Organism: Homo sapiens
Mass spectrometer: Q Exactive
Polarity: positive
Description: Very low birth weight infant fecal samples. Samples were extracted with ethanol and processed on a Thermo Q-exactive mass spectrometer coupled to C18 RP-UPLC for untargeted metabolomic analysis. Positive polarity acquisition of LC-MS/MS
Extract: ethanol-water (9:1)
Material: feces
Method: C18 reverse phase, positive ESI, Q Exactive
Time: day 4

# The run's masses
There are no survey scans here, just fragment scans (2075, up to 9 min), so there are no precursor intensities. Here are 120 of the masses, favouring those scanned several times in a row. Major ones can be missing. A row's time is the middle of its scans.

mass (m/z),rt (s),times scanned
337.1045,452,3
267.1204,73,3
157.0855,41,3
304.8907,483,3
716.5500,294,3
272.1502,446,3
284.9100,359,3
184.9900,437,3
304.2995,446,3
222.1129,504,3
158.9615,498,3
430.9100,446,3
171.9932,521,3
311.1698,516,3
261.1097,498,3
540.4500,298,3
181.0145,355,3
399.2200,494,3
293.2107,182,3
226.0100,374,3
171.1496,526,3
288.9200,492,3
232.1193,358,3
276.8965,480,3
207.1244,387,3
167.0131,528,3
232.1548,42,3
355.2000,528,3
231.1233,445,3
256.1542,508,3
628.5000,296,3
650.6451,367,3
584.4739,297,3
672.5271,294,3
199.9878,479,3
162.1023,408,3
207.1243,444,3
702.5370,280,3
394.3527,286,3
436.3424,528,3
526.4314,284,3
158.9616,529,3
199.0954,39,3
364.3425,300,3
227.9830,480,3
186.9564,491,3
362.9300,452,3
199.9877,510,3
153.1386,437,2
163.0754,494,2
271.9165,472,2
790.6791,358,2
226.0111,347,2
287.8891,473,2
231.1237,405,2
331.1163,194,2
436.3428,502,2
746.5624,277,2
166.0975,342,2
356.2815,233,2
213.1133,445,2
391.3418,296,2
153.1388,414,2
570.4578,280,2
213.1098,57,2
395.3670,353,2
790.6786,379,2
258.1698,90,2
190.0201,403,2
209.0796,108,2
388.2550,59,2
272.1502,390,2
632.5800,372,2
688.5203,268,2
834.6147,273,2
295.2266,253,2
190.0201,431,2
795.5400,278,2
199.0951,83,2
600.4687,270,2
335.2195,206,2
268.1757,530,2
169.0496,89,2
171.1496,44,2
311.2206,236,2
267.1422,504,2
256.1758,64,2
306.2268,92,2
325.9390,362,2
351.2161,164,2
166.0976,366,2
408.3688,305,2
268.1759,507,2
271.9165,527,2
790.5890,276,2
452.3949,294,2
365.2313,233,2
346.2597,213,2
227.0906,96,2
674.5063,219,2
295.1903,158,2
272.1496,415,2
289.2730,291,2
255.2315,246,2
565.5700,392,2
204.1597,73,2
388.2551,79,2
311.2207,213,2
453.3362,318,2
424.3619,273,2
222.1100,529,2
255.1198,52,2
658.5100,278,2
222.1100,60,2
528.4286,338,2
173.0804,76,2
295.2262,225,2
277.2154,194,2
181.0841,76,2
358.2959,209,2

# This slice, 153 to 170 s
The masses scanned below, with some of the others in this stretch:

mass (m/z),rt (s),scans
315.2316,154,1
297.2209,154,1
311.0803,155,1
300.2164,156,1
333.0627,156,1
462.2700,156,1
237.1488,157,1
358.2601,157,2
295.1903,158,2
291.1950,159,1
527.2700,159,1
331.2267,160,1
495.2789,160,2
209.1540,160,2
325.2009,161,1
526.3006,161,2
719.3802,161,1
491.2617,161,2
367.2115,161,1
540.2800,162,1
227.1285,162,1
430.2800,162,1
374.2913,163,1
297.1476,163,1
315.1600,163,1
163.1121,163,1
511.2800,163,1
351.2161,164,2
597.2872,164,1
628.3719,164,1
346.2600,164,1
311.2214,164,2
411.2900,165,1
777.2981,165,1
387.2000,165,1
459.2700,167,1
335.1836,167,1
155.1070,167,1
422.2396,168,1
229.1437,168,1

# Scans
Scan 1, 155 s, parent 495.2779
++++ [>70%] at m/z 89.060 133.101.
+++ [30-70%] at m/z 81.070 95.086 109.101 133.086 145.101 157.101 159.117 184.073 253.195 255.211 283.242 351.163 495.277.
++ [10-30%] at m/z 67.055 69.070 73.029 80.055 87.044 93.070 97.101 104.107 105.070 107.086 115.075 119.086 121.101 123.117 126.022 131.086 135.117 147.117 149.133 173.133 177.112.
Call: By mass alone: 173.133 C13H17+, 159.117 C12H15+, 157.101 C12H13+, 149.133 C11H17+, 147.117 C11H15+, 145.101 C11H13+, 135.117 C10H15+, 133.101 C10H13+, 131.086 C10H11+, 123.117 C9H15+, 121.101 C9H13+, 119.086 C9H11+, 109.101 C8H13+, 107.086 C8H11+, 105.070 C8H9+, 104.107 C5H14NO+, 97.101 C7H13+, 95.086 C7H11+, 93.070 C7H9+, 89.060 C4H9O2+, 87.044 C4H7O2+, 81.070 C6H9+, 73.029 C3H5O2+, 69.070 C5H9+, 67.055 C5H7+. Often a marker: 104.107 (choline), 89.060 (polyethylene glycol unit); isomers are possible.

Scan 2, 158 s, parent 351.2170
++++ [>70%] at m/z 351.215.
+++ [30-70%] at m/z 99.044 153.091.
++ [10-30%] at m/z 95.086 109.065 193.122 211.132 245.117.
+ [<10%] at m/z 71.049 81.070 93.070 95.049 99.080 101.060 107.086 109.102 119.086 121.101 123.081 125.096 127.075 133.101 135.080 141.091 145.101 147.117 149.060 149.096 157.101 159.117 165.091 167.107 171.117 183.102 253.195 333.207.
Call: The ion is C20H31O5+. A better scan would help confirm this. Estimated probability 0.95.
Peak formulas, by exact mass:
351.215 C20H31O5+ (precursor)
333.207 C20H29O4+
253.195 C19H25+
211.132 C12H19O3+
193.122 C12H17O2+
183.102 C10H15O3+
171.117 C13H15+
167.107 C10H15O2+
165.091 C10H13O2+
159.117 C12H15+
157.101 C12H13+
153.091 C9H13O2+
149.096 C10H13O+
149.060 C9H9O2+
147.117 C11H15+
145.101 C11H13+
141.091 C8H13O2+
135.080 C9H11O+
133.101 C10H13+
127.075 C7H11O2+
125.096 C8H13O+
123.081 C8H11O+
121.101 C9H13+
119.086 C9H11+
109.102 C8H13+
109.065 C7H9O+
107.086 C8H11+
101.060 C5H9O2+
99.080 C6H11O+
99.044 C5H7O2+
95.086 C7H11+
95.049 C6H7O+
93.070 C7H9+
81.070 C6H9+
71.049 C4H7O+

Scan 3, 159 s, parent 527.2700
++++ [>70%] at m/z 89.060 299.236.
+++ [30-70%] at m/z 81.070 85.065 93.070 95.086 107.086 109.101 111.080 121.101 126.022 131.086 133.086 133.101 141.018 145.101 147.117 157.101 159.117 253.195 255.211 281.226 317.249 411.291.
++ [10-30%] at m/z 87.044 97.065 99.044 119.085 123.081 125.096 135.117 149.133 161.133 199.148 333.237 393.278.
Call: By mass alone: 161.133 C12H17+, 159.117 C12H15+, 157.101 C12H13+, 149.133 C11H17+, 147.117 C11H15+, 145.101 C11H13+, 135.117 C10H15+, 133.101 C10H13+, 131.086 C10H11+, 121.101 C9H13+, 119.085 C9H11+, 109.101 C8H13+, 107.086 C8H11+, 95.086 C7H11+, 93.070 C7H9+, 89.060 C4H9O2+, 87.044 C4H7O2+, 81.070 C6H9+. Often a marker: 89.060 (polyethylene glycol unit); isomers are possible. Formula candidates: C23H43O13+ 0.47.

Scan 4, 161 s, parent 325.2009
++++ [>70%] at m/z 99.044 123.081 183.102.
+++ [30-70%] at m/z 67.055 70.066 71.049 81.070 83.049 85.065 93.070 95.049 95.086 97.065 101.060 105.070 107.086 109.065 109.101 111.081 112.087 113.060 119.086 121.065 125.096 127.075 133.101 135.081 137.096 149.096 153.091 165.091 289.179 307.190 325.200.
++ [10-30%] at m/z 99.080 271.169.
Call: Neutral losses: H2O to 307.190, 2 H2O to 289.179, 3 H2O to 271.169. By mass alone: 133.101 C10H13+, 119.086 C9H11+, 109.101 C8H13+, 107.086 C8H11+, 105.070 C8H9+, 95.086 C7H11+, 93.070 C7H9+, 81.070 C6H9+, 70.066 C4H8N+, 67.055 C5H7+. Often a marker: 70.066 (proline immonium); isomers are possible.

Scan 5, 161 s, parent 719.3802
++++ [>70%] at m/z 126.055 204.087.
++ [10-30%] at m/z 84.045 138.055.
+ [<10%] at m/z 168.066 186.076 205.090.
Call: Best ion formula, uncertain: C34H59N2O12S+. Estimated probability 0.50.
Peak formulas, by exact mass:
204.087 C8H14NO5+
186.076 C8H12NO4+
168.066 C8H10NO3+
138.055 C7H8NO2+
126.055 C6H8NO2+
84.045 C4H6NO+

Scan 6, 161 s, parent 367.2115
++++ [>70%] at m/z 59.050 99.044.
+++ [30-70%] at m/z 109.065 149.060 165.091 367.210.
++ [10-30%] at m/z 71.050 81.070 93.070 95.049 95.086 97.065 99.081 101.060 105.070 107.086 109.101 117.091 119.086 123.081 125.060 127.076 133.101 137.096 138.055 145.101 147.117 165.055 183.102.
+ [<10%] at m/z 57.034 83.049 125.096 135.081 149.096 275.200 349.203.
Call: C20H31O6+; most likely C20H30O6 as [M+H]+. No structure assigned. A better scan would help confirm this. Estimated probability 0.76.
Peak formulas, by exact mass:
367.210 C20H31O6+ (precursor)
349.203 C20H29O5+
275.200 C18H27O2+
183.102 C10H15O3+
165.091 C10H13O2+
165.055 C9H9O3+
149.096 C10H13O+
149.060 C9H9O2+
147.117 C11H15+
145.101 C11H13+
137.096 C9H13O+
135.081 C9H11O+
133.101 C10H13+
127.076 C7H11O2+
125.096 C8H13O+
125.060 C7H9O2+
123.081 C8H11O+
119.086 C9H11+
117.091 C6H13O2+
109.101 C8H13+
109.065 C7H9O+
107.086 C8H11+
105.070 C8H9+
101.060 C5H9O2+
99.081 C6H11O+
99.044 C5H7O2+
97.065 C6H9O+
95.086 C7H11+
95.049 C6H7O+
93.070 C7H9+
83.049 C5H7O+
81.070 C6H9+
71.050 C4H7O+
59.050 C3H7O+
57.034 C3H5O+

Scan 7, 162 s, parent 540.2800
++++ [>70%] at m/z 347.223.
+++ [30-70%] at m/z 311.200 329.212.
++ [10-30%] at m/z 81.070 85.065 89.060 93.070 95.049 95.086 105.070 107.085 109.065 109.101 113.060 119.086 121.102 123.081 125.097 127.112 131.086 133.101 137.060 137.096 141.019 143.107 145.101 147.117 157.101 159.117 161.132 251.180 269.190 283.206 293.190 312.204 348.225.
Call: C27H42NO10+; most likely C27H38O10 as [M+NH4]+. No structure assigned. Estimated probability 0.98. Likely class: Steroids and steroid derivatives.
Peak formulas, by exact mass:
347.223 C21H31O4+
329.212 C21H29O3+
311.200 C21H27O2+
293.190 C21H25O+
283.206 C20H27O+
269.190 C19H25O+
251.180 C19H23+
161.132 C12H17+
159.117 C12H15+
157.101 C12H13+
147.117 C11H15+
145.101 C11H13+
143.107 C8H15O2+
141.019 C6H5O4+
137.096 C9H13O+
137.060 C8H9O2+
133.101 C10H13+
131.086 C10H11+
127.112 C8H15O+
125.097 C8H13O+
123.081 C8H11O+
121.102 C9H13+
119.086 C9H11+
113.060 C6H9O2+
109.101 C8H13+
109.065 C7H9O+
107.085 C8H11+
105.070 C8H9+
95.086 C7H11+
95.049 C6H7O+
93.070 C7H9+
89.060 C4H9O2+
85.065 C5H9O+
81.070 C6H9+

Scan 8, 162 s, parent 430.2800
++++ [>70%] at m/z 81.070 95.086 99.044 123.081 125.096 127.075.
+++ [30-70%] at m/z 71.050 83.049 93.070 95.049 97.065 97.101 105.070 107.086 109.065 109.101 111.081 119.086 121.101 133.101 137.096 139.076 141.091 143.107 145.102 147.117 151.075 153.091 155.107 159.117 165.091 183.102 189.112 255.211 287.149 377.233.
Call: C22H40NO7+; most likely C22H36O7 as [M+NH4]+. No structure assigned. Estimated probability 0.88.
Peak formulas, by exact mass:
377.233 C22H33O5+
287.149 C14H23O6+
255.211 C19H27+
189.112 C9H17O4+
183.102 C10H15O3+
165.091 C10H13O2+
159.117 C12H15+
155.107 C9H15O2+
153.091 C9H13O2+
151.075 C9H11O2+
147.117 C11H15+
145.102 C11H13+
143.107 C8H15O2+
141.091 C8H13O2+
139.076 C8H11O2+
137.096 C9H13O+
133.101 C10H13+
127.075 C7H11O2+
125.096 C8H13O+
123.081 C8H11O+
121.101 C9H13+
119.086 C9H11+
111.081 C7H11O+
109.101 C8H13+
109.065 C7H9O+
107.086 C8H11+
105.070 C8H9+
99.044 C5H7O2+
97.101 C7H13+
97.065 C6H9O+
95.086 C7H11+
95.049 C6H7O+
93.070 C7H9+
83.049 C5H7O+
81.070 C6H9+
71.050 C4H7O+

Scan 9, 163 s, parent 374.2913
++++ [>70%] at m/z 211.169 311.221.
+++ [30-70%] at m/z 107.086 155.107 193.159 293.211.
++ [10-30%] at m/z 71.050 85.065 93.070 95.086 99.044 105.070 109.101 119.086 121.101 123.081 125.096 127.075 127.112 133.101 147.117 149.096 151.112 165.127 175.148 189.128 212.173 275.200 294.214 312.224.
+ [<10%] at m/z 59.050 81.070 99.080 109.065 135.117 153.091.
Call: C20H40NO5+; most likely C20H36O5 as [M+NH4]+. No structure assigned. A better scan would help confirm this. Estimated probability 0.81.
Peak formulas, by exact mass:
311.221 C18H31O4+
293.211 C18H29O3+
275.200 C18H27O2+
211.169 C13H23O2+
193.159 C13H21O+
189.128 C13H17O+
175.148 C13H19+
165.127 C11H17O+
155.107 C9H15O2+
153.091 C9H13O2+
151.112 C10H15O+
149.096 C10H13O+
147.117 C11H15+
135.117 C10H15+
133.101 C10H13+
127.112 C8H15O+
127.075 C7H11O2+
125.096 C8H13O+
123.081 C8H11O+
121.101 C9H13+
119.086 C9H11+
109.101 C8H13+
109.065 C7H9O+
107.086 C8H11+
105.070 C8H9+
99.080 C6H11O+
99.044 C5H7O2+
95.086 C7H11+
93.070 C7H9+
85.065 C5H9O+
81.070 C6H9+
71.050 C4H7O+
59.050 C3H7O+

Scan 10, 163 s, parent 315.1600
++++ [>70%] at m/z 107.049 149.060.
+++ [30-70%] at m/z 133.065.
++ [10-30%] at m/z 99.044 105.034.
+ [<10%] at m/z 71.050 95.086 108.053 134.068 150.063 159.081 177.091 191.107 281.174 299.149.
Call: Likely Platyphyllonol, O=C(CCc1ccc(O)cc1)CC(O)CCc1ccc(O)cc1 or a close isomer (C19H22O4, [M+H]+). Estimated probability 0.79.
Ranked candidates for C19H22O4 [M+H]+:
Platyphyllonol, O=C(CCc1ccc(O)cc1)CC(O)CCc1ccc(O)cc1 0.38
other 0.62
Peak formulas, by exact mass:
191.107 C12H15O2+
177.091 C11H13O2+
159.081 C11H11O+
149.060 C9H9O2+
133.065 C9H9O+
107.049 C7H7O+
105.034 C7H5O+
99.044 C5H7O2+
95.086 C7H11+
71.050 C4H7O+

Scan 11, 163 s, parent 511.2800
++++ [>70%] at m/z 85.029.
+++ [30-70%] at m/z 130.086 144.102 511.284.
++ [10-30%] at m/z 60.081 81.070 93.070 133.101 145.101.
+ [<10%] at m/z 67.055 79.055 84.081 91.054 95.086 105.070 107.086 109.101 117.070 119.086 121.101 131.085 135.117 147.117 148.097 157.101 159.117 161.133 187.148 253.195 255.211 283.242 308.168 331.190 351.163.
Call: By mass alone: 159.117 C12H15+, 157.101 C12H13+, 147.117 C11H15+, 145.101 C11H13+, 135.117 C10H15+, 133.101 C10H13+, 131.085 C10H11+, 121.101 C9H13+, 119.086 C9H11+, 117.070 C9H9+, 109.101 C8H13+, 107.086 C8H11+, 105.070 C8H9+, 95.086 C7H11+, 93.070 C7H9+, 91.054 C7H7+, 85.029 C4H5O2+, 84.081 C5H10N+, 81.070 C6H9+, 79.055 C6H7+, 67.055 C5H7+, 60.081 C3H10N+. Often a marker: 85.029 (the acylcarnitine marker); isomers are possible. Formula candidates: C29H39N2O6+ 0.16.

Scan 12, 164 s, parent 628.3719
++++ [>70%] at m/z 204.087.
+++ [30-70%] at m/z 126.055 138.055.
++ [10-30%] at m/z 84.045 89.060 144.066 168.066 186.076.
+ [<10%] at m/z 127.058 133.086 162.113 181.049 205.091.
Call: The ion is C32H54NO11+. Estimated probability 0.98.
Peak formulas, by exact mass:
204.087 C8H14NO5+
186.076 C8H12NO4+
181.049 C9H9O4+
168.066 C8H10NO3+
162.113 C7H16NO3+
144.066 C6H10NO3+
138.055 C7H8NO2+
133.086 C6H13O3+
126.055 C6H8NO2+
89.060 C4H9O2+
84.045 C4H6NO+

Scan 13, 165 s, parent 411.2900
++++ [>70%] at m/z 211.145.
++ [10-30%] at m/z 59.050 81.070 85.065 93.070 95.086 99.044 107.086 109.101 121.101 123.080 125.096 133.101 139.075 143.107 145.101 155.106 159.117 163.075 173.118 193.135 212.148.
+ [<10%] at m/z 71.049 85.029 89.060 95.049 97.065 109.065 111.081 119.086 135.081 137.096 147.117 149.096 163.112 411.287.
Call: The ion is C27H39O3+. A better scan would help confirm this. Estimated probability 0.95.
Ranked candidates for C27H38O3 [M+H]+:
C=C1C(=CC=C2CCCC3(C)C2CCC3C(C)C=CC(=O)C2CC2)CC(O)CC1O 0.06
C=C1CCC(O)CC1=CC=C1CCCC2(C)C1CCC2C(C)C1C=C(C2CC2)OO1 0.03
C=C1C(=CC=C2CCCC3(C)C(C(C)CC#CC(C)(C)O)=CCC23)CC(O)CC1O 0.03
other 0.88
Peak formulas, by exact mass:
411.287 C27H39O3+ (precursor)
173.118 C9H17O3+
163.112 C11H15O+
163.075 C10H11O2+
159.117 C12H15+
155.106 C9H15O2+
149.096 C10H13O+
147.117 C11H15+
145.101 C11H13+
143.107 C8H15O2+
139.075 C8H11O2+
137.096 C9H13O+
135.081 C9H11O+
133.101 C10H13+
125.096 C8H13O+
123.080 C8H11O+
121.101 C9H13+
119.086 C9H11+
111.081 C7H11O+
109.101 C8H13+
109.065 C7H9O+
107.086 C8H11+
99.044 C5H7O2+
97.065 C6H9O+
95.086 C7H11+
95.049 C6H7O+
93.070 C7H9+
85.065 C5H9O+
85.029 C4H5O2+
81.070 C6H9+
71.049 C4H7O+
59.050 C3H7O+

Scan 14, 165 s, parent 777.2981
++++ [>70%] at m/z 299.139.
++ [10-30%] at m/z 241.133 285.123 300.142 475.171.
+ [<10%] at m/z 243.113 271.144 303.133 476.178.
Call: C39H45N4O13+; most likely C39H44N4O13 as [M+H]+. No structure assigned. Estimated probability 0.77. Likely class: Tetrapyrroles and derivatives.
Peak formulas, by exact mass:
476.178 C20H30NO12+
303.133 C16H19N2O4+
299.139 C17H19N2O3+
285.123 C16H17N2O3+
271.144 C16H19N2O2+
243.113 C14H15N2O2+
241.133 C15H17N2O+

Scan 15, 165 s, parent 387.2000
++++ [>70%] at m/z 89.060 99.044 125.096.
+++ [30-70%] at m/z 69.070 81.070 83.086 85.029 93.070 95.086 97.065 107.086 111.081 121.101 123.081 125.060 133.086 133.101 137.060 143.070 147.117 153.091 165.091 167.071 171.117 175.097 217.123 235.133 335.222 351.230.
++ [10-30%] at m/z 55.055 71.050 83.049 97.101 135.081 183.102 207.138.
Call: Best ion formula, uncertain: C19H31O8+. A better scan would help confirm this. Estimated probability 0.71.
Peak formulas, by exact mass:
235.133 C14H19O3+
207.138 C13H19O2+
183.102 C10H15O3+
175.097 C8H15O4+
171.117 C13H15+
167.071 C9H11O3+
165.091 C10H13O2+
153.091 C9H13O2+
147.117 C11H15+
143.070 C7H11O3+
137.060 C8H9O2+
135.081 C9H11O+
133.101 C10H13+
133.086 C6H13O3+
125.096 C8H13O+
125.060 C7H9O2+
123.081 C8H11O+
121.101 C9H13+
111.081 C7H11O+
107.086 C8H11+
99.044 C5H7O2+
97.101 C7H13+
97.065 C6H9O+
95.086 C7H11+
93.070 C7H9+
89.060 C4H9O2+
85.029 C4H5O2+
83.086 C6H11+
83.049 C5H7O+
81.070 C6H9+
71.050 C4H7O+
69.070 C5H9+
55.055 C4H7+

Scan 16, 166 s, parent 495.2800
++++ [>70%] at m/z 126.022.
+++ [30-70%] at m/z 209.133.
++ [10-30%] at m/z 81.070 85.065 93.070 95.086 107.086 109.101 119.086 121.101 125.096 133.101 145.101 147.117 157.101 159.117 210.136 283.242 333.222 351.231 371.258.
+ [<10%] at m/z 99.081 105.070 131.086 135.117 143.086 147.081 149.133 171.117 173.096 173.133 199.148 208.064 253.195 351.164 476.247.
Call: C27H43O6S+; most likely C27H42O6S as [M+H]+. No structure assigned. A better scan would help confirm this. Estimated probability 0.72.
Peak formulas, by exact mass:
371.258 C24H35O3+
351.231 C24H31O2+
351.164 C19H27O4S+
333.222 C24H29O+
283.242 C21H31+
253.195 C19H25+
209.133 C16H17+
199.148 C15H19+
173.133 C13H17+
173.096 C12H13O+
171.117 C13H15+
159.117 C12H15+
157.101 C12H13+
149.133 C11H17+
147.117 C11H15+
147.081 C10H11O+
145.101 C11H13+
143.086 C11H11+
135.117 C10H15+
133.101 C10H13+
131.086 C10H11+
125.096 C8H13O+
121.101 C9H13+
119.086 C9H11+
109.101 C8H13+
107.086 C8H11+
105.070 C8H9+
99.081 C6H11O+
95.086 C7H11+
93.070 C7H9+
85.065 C5H9O+
81.070 C6H9+

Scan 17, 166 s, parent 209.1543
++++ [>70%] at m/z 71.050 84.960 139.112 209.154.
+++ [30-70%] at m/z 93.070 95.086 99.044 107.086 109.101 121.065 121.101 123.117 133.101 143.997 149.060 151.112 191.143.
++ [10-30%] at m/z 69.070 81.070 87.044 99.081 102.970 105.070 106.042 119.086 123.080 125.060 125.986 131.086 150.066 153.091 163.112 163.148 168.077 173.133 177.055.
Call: C13H21O2+; most likely C13H20O2 as [M+H]+. No structure assigned. Estimated probability 0.75.
Peak formulas, by exact mass:
209.154 C13H21O2+ (precursor)
191.143 C13H19O+
173.133 C13H17+
163.148 C12H19+
163.112 C11H15O+
153.091 C9H13O2+
151.112 C10H15O+
139.112 C9H15O+
133.101 C10H13+
131.086 C10H11+
125.060 C7H9O2+
123.117 C9H15+
123.080 C8H11O+
121.101 C9H13+
121.065 C8H9O+
119.086 C9H11+
109.101 C8H13+
107.086 C8H11+
106.042 C7H6O+•
105.070 C8H9+
99.081 C6H11O+
99.044 C5H7O2+
95.086 C7H11+
93.070 C7H9+
87.044 C4H7O2+
81.070 C6H9+
71.050 C4H7O+
69.070 C5H9+

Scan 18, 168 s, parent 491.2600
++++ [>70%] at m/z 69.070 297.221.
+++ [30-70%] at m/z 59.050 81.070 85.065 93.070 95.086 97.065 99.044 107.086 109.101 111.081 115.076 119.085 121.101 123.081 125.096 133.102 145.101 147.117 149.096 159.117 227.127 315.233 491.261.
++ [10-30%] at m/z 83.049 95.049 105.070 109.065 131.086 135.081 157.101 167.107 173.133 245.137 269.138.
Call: C25H40NaO8+; most likely C25H40O8 as [M+Na]+. No structure assigned. A better scan would help confirm this. Estimated probability 0.72.
Peak formulas, by exact mass:
491.261 C25H40NaO8+ (precursor)
315.233 C21H31O2+
173.133 C13H17+
167.107 C10H15O2+
159.117 C12H15+
157.101 C12H13+
149.096 C10H13O+
147.117 C11H15+
145.101 C11H13+
135.081 C9H11O+
133.102 C10H13+
131.086 C10H11+
125.096 C8H13O+
123.081 C8H11O+
121.101 C9H13+
119.085 C9H11+
115.076 C6H11O2+
111.081 C7H11O+
109.101 C8H13+
109.065 C7H9O+
107.086 C8H11+
105.070 C8H9+
99.044 C5H7O2+
97.065 C6H9O+
95.086 C7H11+
95.049 C6H7O+
93.070 C7H9+
85.065 C5H9O+
83.049 C5H7O+
81.070 C6H9+
69.070 C5H9+
59.050 C3H7O+

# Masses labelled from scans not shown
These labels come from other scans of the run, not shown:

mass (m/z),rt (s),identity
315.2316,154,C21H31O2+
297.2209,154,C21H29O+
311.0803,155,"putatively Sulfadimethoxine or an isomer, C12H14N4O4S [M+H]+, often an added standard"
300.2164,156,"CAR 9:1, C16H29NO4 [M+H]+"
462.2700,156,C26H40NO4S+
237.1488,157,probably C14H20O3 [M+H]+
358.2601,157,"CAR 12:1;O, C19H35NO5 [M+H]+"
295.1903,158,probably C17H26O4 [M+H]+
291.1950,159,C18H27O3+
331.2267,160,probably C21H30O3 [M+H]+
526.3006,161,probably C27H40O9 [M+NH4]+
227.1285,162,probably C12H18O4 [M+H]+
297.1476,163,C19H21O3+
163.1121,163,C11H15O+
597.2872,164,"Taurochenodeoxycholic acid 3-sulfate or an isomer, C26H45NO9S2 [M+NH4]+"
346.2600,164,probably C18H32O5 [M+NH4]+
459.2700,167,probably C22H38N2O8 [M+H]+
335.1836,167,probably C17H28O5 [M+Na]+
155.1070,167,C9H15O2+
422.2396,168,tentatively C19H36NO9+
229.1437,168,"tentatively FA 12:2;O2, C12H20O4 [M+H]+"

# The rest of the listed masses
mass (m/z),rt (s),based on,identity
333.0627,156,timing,"probably [M+Na]+ of the molecule that gives 311.0803 (putatively Sulfadimethoxine or an isomer), often an added standard"
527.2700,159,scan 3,unknown
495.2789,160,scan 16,probably C27H42O6S [M+H]+
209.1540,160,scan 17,probably C13H20O2 [M+H]+
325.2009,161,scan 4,unknown
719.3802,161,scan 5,tentatively C34H59N2O12S+
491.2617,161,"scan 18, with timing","probably C25H40O8 [M+Na]+, though it may just be [M+H-H2O]+ of the molecule that gives 526.3006 (C27H40O9)"
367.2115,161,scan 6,probably C20H30O6 [M+H]+
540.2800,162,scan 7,probably C27H38O10 [M+NH4]+
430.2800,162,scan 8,probably C22H36O7 [M+NH4]+
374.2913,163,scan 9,probably C20H36O5 [M+NH4]+
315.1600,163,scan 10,"likely Platyphyllonol or an isomer, C19H22O4 [M+H]+"
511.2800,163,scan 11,unknown
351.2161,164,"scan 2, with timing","probably C20H31O5+, though it may just be [M+Na]+ of the molecule that gives 346.2600 (C18H32O5)"
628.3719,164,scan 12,C32H54NO11+
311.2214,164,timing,probably [M+H-H2O]+ of the molecule that gives 346.2600 (C18H32O5)
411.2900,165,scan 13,probably C27H39O3+
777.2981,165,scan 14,probably C39H44N4O13 [M+H]+
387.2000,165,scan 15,tentatively C19H31O8+

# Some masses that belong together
- At 155 s, 2 masses probably come from one molecule, putatively Sulfadimethoxine or an isomer (C12H14N4O4S), often an added standard: 311.0803 [M+H]+ and 333.0627 [M+Na]+.
- At 164 s, 2 masses probably come from one molecule, C18H32O5: 346.2600 [M+NH4]+ and 311.2214 [M+H-H2O]+.